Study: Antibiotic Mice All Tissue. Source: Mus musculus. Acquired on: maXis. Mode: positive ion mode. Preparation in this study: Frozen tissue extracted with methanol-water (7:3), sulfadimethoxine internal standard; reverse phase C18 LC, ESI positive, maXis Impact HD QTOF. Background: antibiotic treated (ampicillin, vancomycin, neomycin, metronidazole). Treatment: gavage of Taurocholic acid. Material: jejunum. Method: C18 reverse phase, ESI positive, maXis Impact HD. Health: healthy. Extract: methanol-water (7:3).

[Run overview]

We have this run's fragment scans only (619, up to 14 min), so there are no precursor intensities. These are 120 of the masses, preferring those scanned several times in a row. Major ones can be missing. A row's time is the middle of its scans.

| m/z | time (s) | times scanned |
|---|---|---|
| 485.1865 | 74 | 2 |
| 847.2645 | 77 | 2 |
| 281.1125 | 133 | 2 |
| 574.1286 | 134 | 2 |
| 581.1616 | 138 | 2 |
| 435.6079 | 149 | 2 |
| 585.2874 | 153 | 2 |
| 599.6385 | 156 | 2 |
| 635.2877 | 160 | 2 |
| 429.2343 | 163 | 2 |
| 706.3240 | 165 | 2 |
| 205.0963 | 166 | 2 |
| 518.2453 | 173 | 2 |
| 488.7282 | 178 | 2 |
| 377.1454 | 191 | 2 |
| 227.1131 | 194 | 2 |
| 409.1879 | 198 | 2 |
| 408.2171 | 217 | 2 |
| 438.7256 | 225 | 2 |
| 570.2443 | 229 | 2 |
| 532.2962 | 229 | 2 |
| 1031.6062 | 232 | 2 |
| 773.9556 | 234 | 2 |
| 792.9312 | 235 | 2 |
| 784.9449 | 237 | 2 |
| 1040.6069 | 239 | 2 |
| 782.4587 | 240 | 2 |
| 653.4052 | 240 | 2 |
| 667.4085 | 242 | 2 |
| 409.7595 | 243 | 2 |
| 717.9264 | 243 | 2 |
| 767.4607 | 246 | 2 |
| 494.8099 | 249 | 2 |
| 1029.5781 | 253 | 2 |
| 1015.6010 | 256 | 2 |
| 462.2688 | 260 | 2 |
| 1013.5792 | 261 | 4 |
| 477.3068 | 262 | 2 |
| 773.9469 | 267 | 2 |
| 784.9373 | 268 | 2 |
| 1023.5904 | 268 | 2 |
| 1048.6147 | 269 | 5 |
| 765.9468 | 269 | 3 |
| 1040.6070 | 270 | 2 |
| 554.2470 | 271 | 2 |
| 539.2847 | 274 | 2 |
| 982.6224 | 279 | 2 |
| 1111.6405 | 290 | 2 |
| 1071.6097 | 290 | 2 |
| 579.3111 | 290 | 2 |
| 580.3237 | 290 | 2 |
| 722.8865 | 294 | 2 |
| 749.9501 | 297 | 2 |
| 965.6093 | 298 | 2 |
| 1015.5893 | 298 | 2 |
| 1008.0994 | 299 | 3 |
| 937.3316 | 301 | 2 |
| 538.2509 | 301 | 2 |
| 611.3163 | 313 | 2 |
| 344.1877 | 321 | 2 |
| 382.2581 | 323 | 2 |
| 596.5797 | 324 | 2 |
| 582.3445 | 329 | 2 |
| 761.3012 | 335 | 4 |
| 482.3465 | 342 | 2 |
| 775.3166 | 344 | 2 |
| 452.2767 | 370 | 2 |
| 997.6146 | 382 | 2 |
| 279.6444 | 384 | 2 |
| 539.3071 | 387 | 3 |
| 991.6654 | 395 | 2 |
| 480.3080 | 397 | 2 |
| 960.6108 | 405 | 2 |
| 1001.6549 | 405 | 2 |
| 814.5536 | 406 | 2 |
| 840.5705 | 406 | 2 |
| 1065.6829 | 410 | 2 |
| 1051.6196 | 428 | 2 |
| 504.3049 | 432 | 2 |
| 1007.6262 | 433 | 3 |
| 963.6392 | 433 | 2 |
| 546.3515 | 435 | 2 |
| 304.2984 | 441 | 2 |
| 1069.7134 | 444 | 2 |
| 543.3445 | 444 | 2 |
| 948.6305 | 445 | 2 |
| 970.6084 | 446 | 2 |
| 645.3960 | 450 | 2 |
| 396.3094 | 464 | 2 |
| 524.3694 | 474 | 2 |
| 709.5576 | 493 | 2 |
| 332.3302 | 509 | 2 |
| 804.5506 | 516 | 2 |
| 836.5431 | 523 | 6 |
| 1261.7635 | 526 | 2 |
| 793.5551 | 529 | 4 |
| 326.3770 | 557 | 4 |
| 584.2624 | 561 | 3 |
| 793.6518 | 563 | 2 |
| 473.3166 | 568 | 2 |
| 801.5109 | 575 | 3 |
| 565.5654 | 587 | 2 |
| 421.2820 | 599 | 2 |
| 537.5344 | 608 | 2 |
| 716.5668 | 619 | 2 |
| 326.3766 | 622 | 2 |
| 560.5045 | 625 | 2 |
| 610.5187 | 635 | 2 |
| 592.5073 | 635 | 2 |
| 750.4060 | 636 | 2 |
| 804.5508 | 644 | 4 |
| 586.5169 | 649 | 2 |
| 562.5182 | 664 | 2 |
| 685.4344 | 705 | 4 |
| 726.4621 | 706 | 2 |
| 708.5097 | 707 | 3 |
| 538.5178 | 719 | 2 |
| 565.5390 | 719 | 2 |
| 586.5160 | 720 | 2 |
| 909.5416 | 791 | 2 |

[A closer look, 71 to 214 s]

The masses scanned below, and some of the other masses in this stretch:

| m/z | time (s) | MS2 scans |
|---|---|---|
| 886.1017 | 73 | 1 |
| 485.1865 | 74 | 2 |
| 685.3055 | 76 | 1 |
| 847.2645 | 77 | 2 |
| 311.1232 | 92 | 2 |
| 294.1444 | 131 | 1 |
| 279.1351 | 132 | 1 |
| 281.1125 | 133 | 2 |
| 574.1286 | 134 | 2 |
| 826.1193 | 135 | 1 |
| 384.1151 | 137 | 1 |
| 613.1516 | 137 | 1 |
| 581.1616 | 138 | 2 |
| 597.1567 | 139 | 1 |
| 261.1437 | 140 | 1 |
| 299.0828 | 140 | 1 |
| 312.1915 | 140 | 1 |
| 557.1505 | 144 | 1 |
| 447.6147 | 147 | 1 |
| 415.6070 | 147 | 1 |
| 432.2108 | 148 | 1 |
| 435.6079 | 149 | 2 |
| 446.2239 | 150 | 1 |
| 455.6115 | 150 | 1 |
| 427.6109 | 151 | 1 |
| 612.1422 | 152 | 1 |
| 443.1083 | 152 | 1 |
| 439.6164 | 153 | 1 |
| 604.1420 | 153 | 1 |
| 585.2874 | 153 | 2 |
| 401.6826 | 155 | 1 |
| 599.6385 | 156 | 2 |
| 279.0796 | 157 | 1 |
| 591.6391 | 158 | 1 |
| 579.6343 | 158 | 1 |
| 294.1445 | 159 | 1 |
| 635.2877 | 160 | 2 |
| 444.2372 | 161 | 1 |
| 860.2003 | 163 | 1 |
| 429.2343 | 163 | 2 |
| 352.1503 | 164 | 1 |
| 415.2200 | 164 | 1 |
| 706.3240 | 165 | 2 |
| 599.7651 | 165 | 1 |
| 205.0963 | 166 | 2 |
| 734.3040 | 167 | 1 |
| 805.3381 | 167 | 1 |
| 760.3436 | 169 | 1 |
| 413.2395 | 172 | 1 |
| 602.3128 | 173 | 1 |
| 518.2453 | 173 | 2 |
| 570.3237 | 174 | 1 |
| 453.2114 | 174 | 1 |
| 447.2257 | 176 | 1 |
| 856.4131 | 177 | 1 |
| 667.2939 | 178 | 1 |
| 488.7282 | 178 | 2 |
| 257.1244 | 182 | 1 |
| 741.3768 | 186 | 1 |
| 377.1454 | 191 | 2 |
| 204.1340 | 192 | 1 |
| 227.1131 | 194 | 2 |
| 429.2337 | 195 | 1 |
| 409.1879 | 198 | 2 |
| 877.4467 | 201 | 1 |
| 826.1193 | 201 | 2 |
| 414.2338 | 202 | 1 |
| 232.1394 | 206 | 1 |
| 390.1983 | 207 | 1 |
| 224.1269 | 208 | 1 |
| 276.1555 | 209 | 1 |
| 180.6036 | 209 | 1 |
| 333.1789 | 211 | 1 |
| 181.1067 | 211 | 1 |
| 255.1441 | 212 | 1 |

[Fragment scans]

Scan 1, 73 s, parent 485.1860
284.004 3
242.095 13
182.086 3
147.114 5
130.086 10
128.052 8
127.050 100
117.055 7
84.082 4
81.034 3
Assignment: Composition C20H29N4O10+; not identified further. (p = 0.98). Likely class: Pyrimidine nucleosides.
Peak formulas, by exact mass:
117.055: C5H9O3+
127.050: C5H7N2O2+
130.086: C6H12NO2+
242.095: C15H14O3+•

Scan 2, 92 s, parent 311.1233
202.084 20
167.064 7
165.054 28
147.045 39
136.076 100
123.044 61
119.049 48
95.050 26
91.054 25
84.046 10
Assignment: C14H18N2O6, [M+H]+: Glutamyltyrosine or an isomer (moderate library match). NC(CCC(=O)NC(Cc1ccc(O)cc1)C(=O)O)C(=O)O. Belongs to Carboxylic acids and derivatives.
Peak formulas, by exact mass:
91.054: C7H7+
119.049: C8H7O+
123.044: C7H7O2+
136.076: C8H10NO+
165.054: C9H9O3+

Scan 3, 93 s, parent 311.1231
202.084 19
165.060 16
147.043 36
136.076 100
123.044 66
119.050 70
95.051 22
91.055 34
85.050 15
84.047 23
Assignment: Likely Glutamyltyrosine, NC(CCC(=O)NC(Cc1ccc(O)cc1)C(=O)O)C(=O)O (C14H18N2O6, [M+H]+). (p = 0.90).
Peak formulas, by exact mass:
91.055: C7H7+ benzyl/tropylium
119.050: C8H7O+
123.044: C7H7O2+
136.076: C8H10NO+ tyrosine immonium
147.043: C9H7O2+
Possible structures for C14H18N2O6 [M+H]+ (probability):
Glutamyltyrosine, NC(CCC(=O)NC(Cc1ccc(O)cc1)C(=O)O)C(=O)O: 90%
other: 10%

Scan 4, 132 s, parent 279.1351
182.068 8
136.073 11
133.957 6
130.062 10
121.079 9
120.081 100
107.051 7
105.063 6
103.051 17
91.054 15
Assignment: Small ions: 120.081 C8H10N+, 91.054 C7H7+.

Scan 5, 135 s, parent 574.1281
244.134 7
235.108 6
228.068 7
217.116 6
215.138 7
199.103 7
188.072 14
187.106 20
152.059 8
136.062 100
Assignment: Best ion formula, uncertain: C19H25N7O12P+. (p = 0.87).
Peak formulas, by exact mass:
136.062: C5H6N5+
199.103: C4H15N4O5+
244.134: C15H18NO2+
Possible structures for C19H24N7O12P [M+H]+ (probability):
Nc1ncnc2c1ncn2C1OC(CO)C(OP(=O)(O)OCC2OC(n3ccc(=O)[nH]c3=O)C(O)C2O)C1O: 20%
Uridylyladenosine, Nc1ncnc2c1ncn2C1OC(COP(=O)(O)OC2C(CO)OC(n3ccc(=O)[nH]c3=O)C2O)C(O)C1O: 8%
Nc1ncnc2c1ncn2C1OC(COP(=O)(O)OC2C(O)C(CO)OC2n2ccc(O)nc2=O)C(O)C1O: 7%
Nc1ncnc2c1ncn2C1OC(CC2(CO)OC(n3ccc(=O)[nH]c3=O)C(O)C2OP(=O)(O)O)C(O)C1O: 3%
other: 62%

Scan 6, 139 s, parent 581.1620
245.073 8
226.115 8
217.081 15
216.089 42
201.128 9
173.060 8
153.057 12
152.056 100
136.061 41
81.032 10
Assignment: Best ion formula, uncertain: C20H26N10O9P+. (p = 0.56).
Peak formulas, by exact mass:
81.032: C3H3N3+•
173.060: C11H9O2+
Possible structures for C20H25N10O9P [M+H]+ (probability):
Nc1nc2c(ncn2C2CC(O)C(COP(=O)(O)OC3CC(n4cnc5c(N)ncnc54)OC3CO)O2)c(=O)[nH]1: 35%
Nc1ncc2ncn(C3CC(OP(=O)(O)OCC4OC(n5cnc6c(=O)[nH]c(N)nc65)CC4O)C(CO)O3)c2n1: 4%
Nc1nc2c(ncn2C2CC(OP(=O)(O)OCC3OC(n4cnc5c(N)ncnc54)CC3O)C(CO)O2)c(=O)[nH]1: 3%
other: 58%

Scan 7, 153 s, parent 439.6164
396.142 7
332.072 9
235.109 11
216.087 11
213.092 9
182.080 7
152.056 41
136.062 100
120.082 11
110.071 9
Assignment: Small ions: 110.071 C5H8N3+.

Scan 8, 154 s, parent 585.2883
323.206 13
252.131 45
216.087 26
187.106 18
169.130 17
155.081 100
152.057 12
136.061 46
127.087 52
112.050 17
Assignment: Best ion formula, uncertain: C25H41N6O10+. (p = 0.74).
Peak formulas, by exact mass:
112.050: C4H6N3O+
127.087: C6H11N2O+
152.057: C5H6N5O+
155.081: C7H11N2O2+
252.131: C7H18N5O5+
Possible structures for C25H40N6O10 [M+H]+ (probability):
CC(C)C(NC(=O)C1CCCN1C(=O)C1CCCN1C(=O)CN)C(=O)NC(CO)C(=O)NC(CCC(=O)O)C(=O)O (in silico): 18%
other: 82%

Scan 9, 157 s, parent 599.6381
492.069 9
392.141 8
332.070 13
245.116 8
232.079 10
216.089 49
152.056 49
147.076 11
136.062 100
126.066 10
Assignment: Small ions: 147.076 C5H11N2O3+, 126.066 C5H8N3O+.

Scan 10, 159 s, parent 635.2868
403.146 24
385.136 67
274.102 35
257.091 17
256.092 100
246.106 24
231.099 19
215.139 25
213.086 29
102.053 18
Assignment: Likely formula C25H42N6O13 ([M+H]+, ion C25H43N6O13+). (p = 0.93).
Peak formulas, by exact mass:
213.086: C9H13N2O4+
215.139: C10H19N2O3+
231.099: C10H11N6O+
257.091: C14H13N2O3+

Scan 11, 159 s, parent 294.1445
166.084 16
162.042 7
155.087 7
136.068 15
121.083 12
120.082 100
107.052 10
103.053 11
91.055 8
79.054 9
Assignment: Composition C14H20N3O4+; not identified further. This scan alone may not settle the call.

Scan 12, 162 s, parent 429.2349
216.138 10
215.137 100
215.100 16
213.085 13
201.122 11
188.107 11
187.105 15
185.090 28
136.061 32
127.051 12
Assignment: Composition C19H33N4O7+; not identified further. This scan alone may not settle the call.

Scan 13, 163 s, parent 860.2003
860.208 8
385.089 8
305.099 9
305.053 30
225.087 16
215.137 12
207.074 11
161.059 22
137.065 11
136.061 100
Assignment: Tentatively Cc1cn(C2CC(O)C(COP(=O)(O)OC3CC(n4cc(C)c(=O)[nH]c4=O)OC3COP(=O)(O)OC3CC(n4cnc5c(N)ncnc54)OC3CO)O2)c(=O)[nH]c1=O or a related isomer (C30H39N9O17P2, [M+H]+). (p = 0.50).
Possible structures for C30H39N9O17P2 [M+H]+ (probability):
Cc1cn(C2CC(O)C(COP(=O)(O)OC3CC(n4cc(C)c(=O)[nH]c4=O)OC3COP(=O)(O)OC3CC(n4cnc5c(N)ncnc54)OC3CO)O2)c(=O)[nH]c1=O: 34%
Cc1cn(C2CC(O)C(COP(=O)(O)OC3CC(n4cnc5c(N)ncnc54)OC3COP(=O)(O)OC3CC(n4cc(C)c(=O)[nH]c4=O)OC3CO)O2)c(=O)[nH]c1=O: 10%
Cc1cn(C2CC(OP(=O)(O)OCC3OC(n4cc(C)c(=O)[nH]c4=O)CC3OP(=O)(O)OCC3OC(n4cnc5c(N)ncnc54)CC3O)C(CO)O2)c(=O)[nH]c1=O: 10%
Cc1cn(C2CC(O)C(COP(=O)(O)OC3CC(n4cnc5cnc(N)nc54)OC3COP(=O)(O)OC3CC(n4cc(C)c(=O)[nH]c4=O)OC3CO)O2)c(=O)[nH]c1=O: 8%
other: 38%

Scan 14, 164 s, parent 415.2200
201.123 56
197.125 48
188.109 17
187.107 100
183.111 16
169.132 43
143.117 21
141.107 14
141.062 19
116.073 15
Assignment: Likely formula C18H30N4O7 ([M+H]+, ion C18H31N4O7+). This scan alone may not settle the call. (p = 0.73).
Peak formulas, by exact mass:
143.117: C7H15N2O+
187.107: C8H15N2O3+
197.125: C5H17N4O4+
201.123: C9H17N2O3+

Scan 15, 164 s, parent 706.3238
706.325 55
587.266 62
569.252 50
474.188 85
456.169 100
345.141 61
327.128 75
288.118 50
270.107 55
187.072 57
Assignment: Formula C38H40FN9O4 ([M+H]+), rings plus double bonds: 23. No structure assigned.
Peak formulas, by exact mass:
187.072: C8H7N6+
327.128: C22H16FN2+
706.325: precursor

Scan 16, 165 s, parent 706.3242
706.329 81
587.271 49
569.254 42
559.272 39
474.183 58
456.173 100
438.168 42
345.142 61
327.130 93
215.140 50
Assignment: No confident match or formula.

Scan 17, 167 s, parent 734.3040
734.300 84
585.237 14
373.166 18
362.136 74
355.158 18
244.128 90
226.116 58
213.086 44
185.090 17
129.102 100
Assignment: Likely formula C29H47N7O13S ([M+H]+, ion C29H48N7O13S+). (p = 0.90).
Peak formulas, by exact mass:
129.102: C6H13N2O+
185.090: C6H11N5O2+•
213.086: C7H11N5O3+•
734.300: precursor

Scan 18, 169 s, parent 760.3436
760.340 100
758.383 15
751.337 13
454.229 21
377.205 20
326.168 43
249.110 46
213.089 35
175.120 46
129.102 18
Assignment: Small ions: 129.102 C6H13N2O+.

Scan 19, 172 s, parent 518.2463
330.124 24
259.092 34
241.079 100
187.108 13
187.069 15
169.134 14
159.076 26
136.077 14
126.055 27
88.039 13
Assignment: Small ions: 169.134 C9H17N2O+, 159.076 C6H11N2O3+, 126.055 C6H8NO2+, 88.039 C3H6NO2+.

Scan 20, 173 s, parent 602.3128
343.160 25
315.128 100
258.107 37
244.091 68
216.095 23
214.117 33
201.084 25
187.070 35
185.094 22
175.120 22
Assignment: Likely formula C25H43N7O10 ([M+H]+, ion C25H44N7O10+). This scan alone may not settle the call. (p = 0.84).
Peak formulas, by exact mass:
185.094: C11H11N3+•
187.070: C5H9N5O3+•
214.117: C7H14N6O2+•
216.095: C6H12N6O3+•
315.128: C11H23O10+

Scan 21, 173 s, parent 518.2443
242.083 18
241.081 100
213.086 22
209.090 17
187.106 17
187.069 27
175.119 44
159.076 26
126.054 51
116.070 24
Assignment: Small ions: 159.076 C6H11N2O3+, 116.070 C5H10NO2+.

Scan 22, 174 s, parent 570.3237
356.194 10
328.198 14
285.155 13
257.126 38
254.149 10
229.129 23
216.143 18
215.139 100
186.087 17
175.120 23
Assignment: Likely formula C25H43N7O8 ([M+H]+, ion C25H44N7O8+). (p = 0.72).
Peak formulas, by exact mass:
175.120: C6H15N4O2+
186.087: C7H12N3O3+
215.139: C10H19N2O3+
229.129: C9H17N4O3+
356.194: C15H26N5O5+

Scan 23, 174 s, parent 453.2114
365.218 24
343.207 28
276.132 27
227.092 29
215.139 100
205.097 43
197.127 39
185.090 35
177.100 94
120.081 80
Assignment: Best ion formula, uncertain: C24H29N4O5+. This scan alone may not settle the call. (p = 0.72).
Peak formulas, by exact mass:
120.081: C8H10N+
205.097: C11H13N2O2+
215.139: C10H19N2O3+

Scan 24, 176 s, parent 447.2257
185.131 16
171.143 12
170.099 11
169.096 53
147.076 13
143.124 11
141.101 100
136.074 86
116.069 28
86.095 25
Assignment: Small ions: 147.076 C5H11N2O3+.

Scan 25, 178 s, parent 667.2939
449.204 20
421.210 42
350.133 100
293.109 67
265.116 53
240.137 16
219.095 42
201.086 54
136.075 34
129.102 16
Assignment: Likely formula C29H42N6O12 ([M+H]+, ion C29H43N6O12+). (p = 0.84).
Peak formulas, by exact mass:
129.102: C6H13N2O+
136.075: C6H8N4+•
201.086: C8H13N2O4+
293.109: C9H17N4O7+
Possible structures for C29H42N6O12 [M+H]+ (probability):
CC(NC(=O)C(CCC(=O)O)NC(=O)C(NC(=O)CNC(=O)C(CCC(=O)O)NC(=O)C(N)Cc1ccc(O)cc1)C(C)C)C(=O)O (in silico): 18%
other: 82%

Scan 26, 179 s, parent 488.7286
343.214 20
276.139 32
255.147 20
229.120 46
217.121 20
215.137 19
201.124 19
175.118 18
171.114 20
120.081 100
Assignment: Small ions: 120.081 C8H10N+.

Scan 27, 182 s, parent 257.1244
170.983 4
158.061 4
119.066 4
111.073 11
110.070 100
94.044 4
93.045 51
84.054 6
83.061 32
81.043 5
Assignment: Small ions: 93.045 C5H5N2+, 83.061 C4H7N2+.

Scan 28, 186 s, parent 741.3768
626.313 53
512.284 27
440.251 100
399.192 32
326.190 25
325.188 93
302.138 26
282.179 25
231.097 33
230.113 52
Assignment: Best ion formula, uncertain: C32H53N8O12+. (p = 0.70).
Peak formulas, by exact mass:
230.113: C9H16N3O4+
231.097: C9H15N2O5+
302.138: C17H20NO4+
626.313: C27H44N7O10+

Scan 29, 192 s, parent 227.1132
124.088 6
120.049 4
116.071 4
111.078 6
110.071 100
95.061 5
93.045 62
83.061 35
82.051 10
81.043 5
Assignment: Likely formula C9H14N4O3 ([M+H]+, ion C9H15N4O3+). (p = 0.96). Likely class: Carboxylic acids and derivatives.
Peak formulas, by exact mass:
83.061: C4H7N2+
93.045: C5H5N2+
95.061: C5H7N2+
110.071: C5H8N3+
116.071: C5H10NO2+
124.088: C6H10N3+
Possible structures for C9H14N4O3 [M+H]+ (probability):
CC(NC(=O)C(N)Cc1cnc[nH]1)C(=O)O: 40%
Alanylhistidine, CC(N)C(=O)NC(Cc1cnc[nH]1)C(=O)O: 3%
other: 57%

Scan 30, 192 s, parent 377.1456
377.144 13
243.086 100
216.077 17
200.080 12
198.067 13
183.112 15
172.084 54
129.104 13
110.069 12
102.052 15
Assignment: Tentatively Riboflavin, Cc1cc2nc3c(=O)[nH]c(=O)nc-3n(CC(O)C(O)C(O)CO)c2cc1C (C17H20N4O6, [M+H]+). (p = 0.58). Likely class: Pteridines and derivatives.
Peak formulas, by exact mass:
198.067: C11H8N3O+
200.080: C8H12N2O4+•
216.077: C11H10N3O2+
243.086: C11H15O6+
377.144: precursor
Possible structures for C17H20N4O6 [M+H]+ (probability):
Riboflavin, Cc1cc2nc3c(=O)[nH]c(=O)nc-3n(CC(O)C(O)C(O)CO)c2cc1C: 58%
Cc1ccc2c(nc3c(=O)[nH]c(=O)nc-3n2CC(O)C(O)C(O)CO)c1C: 10%
other: 32%

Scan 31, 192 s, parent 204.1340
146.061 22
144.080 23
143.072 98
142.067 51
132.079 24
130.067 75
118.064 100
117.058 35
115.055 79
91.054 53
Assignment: No annotation.

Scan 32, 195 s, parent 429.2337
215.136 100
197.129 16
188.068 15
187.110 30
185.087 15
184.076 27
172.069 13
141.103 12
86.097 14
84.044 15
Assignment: Small ions: 141.103 C7H13N2O+, 86.097 C5H12N+, 84.044 C4H6NO+.

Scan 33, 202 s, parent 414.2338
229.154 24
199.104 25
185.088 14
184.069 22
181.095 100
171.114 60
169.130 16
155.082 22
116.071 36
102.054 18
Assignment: Best ion formula, uncertain: C18H32N5O6+. (p = 0.52).
Peak formulas, by exact mass:
102.054: C4H8NO2+
116.071: C5H10NO2+
155.082: C7H11N2O2+
199.104: C4H15N4O5+

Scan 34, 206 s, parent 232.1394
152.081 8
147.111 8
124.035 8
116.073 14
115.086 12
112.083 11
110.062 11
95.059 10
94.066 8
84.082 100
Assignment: Small ions: 84.082 C5H10N+.

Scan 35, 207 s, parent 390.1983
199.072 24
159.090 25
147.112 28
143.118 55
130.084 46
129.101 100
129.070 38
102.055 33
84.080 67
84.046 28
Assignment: Small ions: 143.118 C7H15N2O+, 129.070 C10H9+, 102.055 C4H8NO2+, 84.080 C5H10N+.

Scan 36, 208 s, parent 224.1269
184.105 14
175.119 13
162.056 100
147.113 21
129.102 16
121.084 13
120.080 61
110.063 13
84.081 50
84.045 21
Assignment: Best ion formula, uncertain: C12H18NO3+. This spectrum alone may not be enough to confirm it. (p = 0.55).
Peak formulas, by exact mass:
84.081: C5H10N+
120.080: C8H10N+
162.056: C9H8NO2+

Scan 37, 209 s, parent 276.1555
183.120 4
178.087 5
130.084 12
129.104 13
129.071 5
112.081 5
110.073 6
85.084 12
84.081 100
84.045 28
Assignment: Likely formula C11H21N3O5 ([M+H]+, ion C11H22N3O5+). (p = 0.80). Likely class: Carboxylic acids and derivatives.
Peak formulas, by exact mass:
84.045: C4H6NO+
84.081: C5H10N+
178.087: C10H12NO2+
Possible structures for C11H21N3O5 [M+H]+ (probability):
NC(CCCCNC(=O)CCC(N)C(=O)O)C(=O)O: 24%
gamma-Glutamyllysine, NCCCCC(NC(=O)CCC(N)C(=O)O)C(=O)O: 23%
lysylglutamic acid, NCCCCC(N)C(=O)NC(CCC(=O)O)C(=O)O: 10%
H-Glu-Lys-OH, NCCCCC(NC(=O)C(N)CCC(=O)O)C(=O)O: 5%
other: 38%

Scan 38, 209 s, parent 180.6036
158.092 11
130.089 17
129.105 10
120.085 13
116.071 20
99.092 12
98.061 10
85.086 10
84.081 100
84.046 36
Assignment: Unassigned.

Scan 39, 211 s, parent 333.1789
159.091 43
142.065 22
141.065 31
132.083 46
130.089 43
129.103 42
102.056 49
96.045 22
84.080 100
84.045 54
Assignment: Small ions: 142.065 C10H8N+, 141.065 C6H9N2O2+, 129.103 C6H13N2O+, 96.045 C5H6NO+, 84.080 C5H10N+, 84.045 C4H6NO+.

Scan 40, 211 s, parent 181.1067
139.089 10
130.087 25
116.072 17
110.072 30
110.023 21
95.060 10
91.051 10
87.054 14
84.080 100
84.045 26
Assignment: Small ions: 130.087 C6H12NO2+, 95.060 C5H7N2+, 87.054 C3H7N2O+, 84.080 C5H10N+, 84.045 C4H6NO+.

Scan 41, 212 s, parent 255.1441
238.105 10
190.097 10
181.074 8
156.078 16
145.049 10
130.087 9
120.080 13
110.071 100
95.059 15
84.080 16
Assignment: Small ions: 130.087 C6H12NO2+, 120.080 C8H10N+, 110.071 C5H8N3+, 84.080 C5H10N+. Tentative formulas, best first: C11H19N4O3+, score 0.14.

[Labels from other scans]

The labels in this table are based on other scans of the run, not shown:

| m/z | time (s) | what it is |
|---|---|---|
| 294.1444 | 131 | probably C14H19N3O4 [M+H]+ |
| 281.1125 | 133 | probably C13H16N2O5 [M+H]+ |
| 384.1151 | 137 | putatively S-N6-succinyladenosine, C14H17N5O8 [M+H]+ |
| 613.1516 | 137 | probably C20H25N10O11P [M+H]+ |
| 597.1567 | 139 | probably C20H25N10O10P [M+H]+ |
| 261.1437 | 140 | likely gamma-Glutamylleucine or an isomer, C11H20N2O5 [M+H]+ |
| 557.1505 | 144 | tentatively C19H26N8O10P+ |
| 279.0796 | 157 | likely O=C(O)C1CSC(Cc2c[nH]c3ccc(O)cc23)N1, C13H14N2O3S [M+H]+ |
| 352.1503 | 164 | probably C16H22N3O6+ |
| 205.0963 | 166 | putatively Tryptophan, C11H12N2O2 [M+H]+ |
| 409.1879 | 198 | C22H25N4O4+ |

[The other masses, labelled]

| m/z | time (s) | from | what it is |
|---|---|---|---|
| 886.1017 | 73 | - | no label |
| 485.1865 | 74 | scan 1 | C20H29N4O10+ |
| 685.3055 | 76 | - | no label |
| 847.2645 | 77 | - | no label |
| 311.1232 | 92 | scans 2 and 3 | likely Glutamyltyrosine, C14H18N2O6 [M+H]+ |
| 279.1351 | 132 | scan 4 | no label |
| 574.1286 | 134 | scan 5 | tentatively C19H25N7O12P+ |
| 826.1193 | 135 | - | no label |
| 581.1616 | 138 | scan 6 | tentatively C20H26N10O9P+ |
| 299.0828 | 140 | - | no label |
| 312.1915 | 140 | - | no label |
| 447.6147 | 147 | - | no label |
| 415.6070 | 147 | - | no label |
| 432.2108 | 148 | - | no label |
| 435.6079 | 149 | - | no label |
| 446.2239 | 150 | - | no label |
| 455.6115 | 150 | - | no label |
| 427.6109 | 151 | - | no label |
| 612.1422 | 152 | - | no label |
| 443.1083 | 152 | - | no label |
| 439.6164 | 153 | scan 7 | no label |
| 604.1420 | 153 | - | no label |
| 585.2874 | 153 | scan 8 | tentatively C25H41N6O10+ |
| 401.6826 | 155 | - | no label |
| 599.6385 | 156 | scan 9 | no label |
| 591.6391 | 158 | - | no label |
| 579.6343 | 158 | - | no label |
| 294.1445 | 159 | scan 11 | probably C14H20N3O4+ |
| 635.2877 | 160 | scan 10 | probably C25H42N6O13 [M+H]+ |
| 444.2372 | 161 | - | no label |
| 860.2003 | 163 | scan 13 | tentatively Cc1cn(C2CC(O)C(COP(=O)(O)OC3CC(n4cc(C)c(=O)[nH]c4=O)OC3COP(=O)(O)OC3CC(n4cnc5c(N)ncnc54)OC3CO)O2)c(=O)[nH]c1=O or an isomer, C30H39N9O17P2 [M+H]+ |
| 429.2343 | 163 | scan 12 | probably C19H33N4O7+ |
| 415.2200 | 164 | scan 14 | probably C18H30N4O7 [M+H]+ |
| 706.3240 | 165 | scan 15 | probably C38H40FN9O4 [M+H]+ |
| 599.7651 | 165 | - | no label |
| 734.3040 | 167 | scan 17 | probably C29H47N7O13S [M+H]+ |
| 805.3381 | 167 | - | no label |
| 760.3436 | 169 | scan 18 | no label |
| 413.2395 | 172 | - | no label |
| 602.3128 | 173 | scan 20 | probably C25H43N7O10 [M+H]+ |
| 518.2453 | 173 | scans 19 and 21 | no label |
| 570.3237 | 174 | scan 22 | probably C25H43N7O8 [M+H]+ |
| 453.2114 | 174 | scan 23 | tentatively C24H29N4O5+ |
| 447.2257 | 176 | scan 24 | no label |
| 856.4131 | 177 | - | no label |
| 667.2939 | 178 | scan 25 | probably C29H42N6O12 [M+H]+ |
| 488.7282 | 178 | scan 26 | no label |
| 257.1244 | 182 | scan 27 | no label |
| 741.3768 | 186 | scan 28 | tentatively C32H53N8O12+ |
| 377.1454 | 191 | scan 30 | tentatively Riboflavin, C17H20N4O6 [M+H]+ |
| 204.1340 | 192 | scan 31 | no label |
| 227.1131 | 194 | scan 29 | probably C9H14N4O3 [M+H]+ |
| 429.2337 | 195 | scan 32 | no label |
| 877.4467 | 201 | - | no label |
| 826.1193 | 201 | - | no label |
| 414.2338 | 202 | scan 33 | tentatively C18H32N5O6+ |
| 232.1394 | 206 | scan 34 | no label |
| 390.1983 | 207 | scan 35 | no label |
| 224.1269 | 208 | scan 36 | tentatively C12H18NO3+ |
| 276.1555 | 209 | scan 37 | probably C11H21N3O5 [M+H]+ |
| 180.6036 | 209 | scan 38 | no label |
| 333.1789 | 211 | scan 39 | no label |
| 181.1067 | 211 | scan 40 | no label |
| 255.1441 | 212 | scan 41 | no label |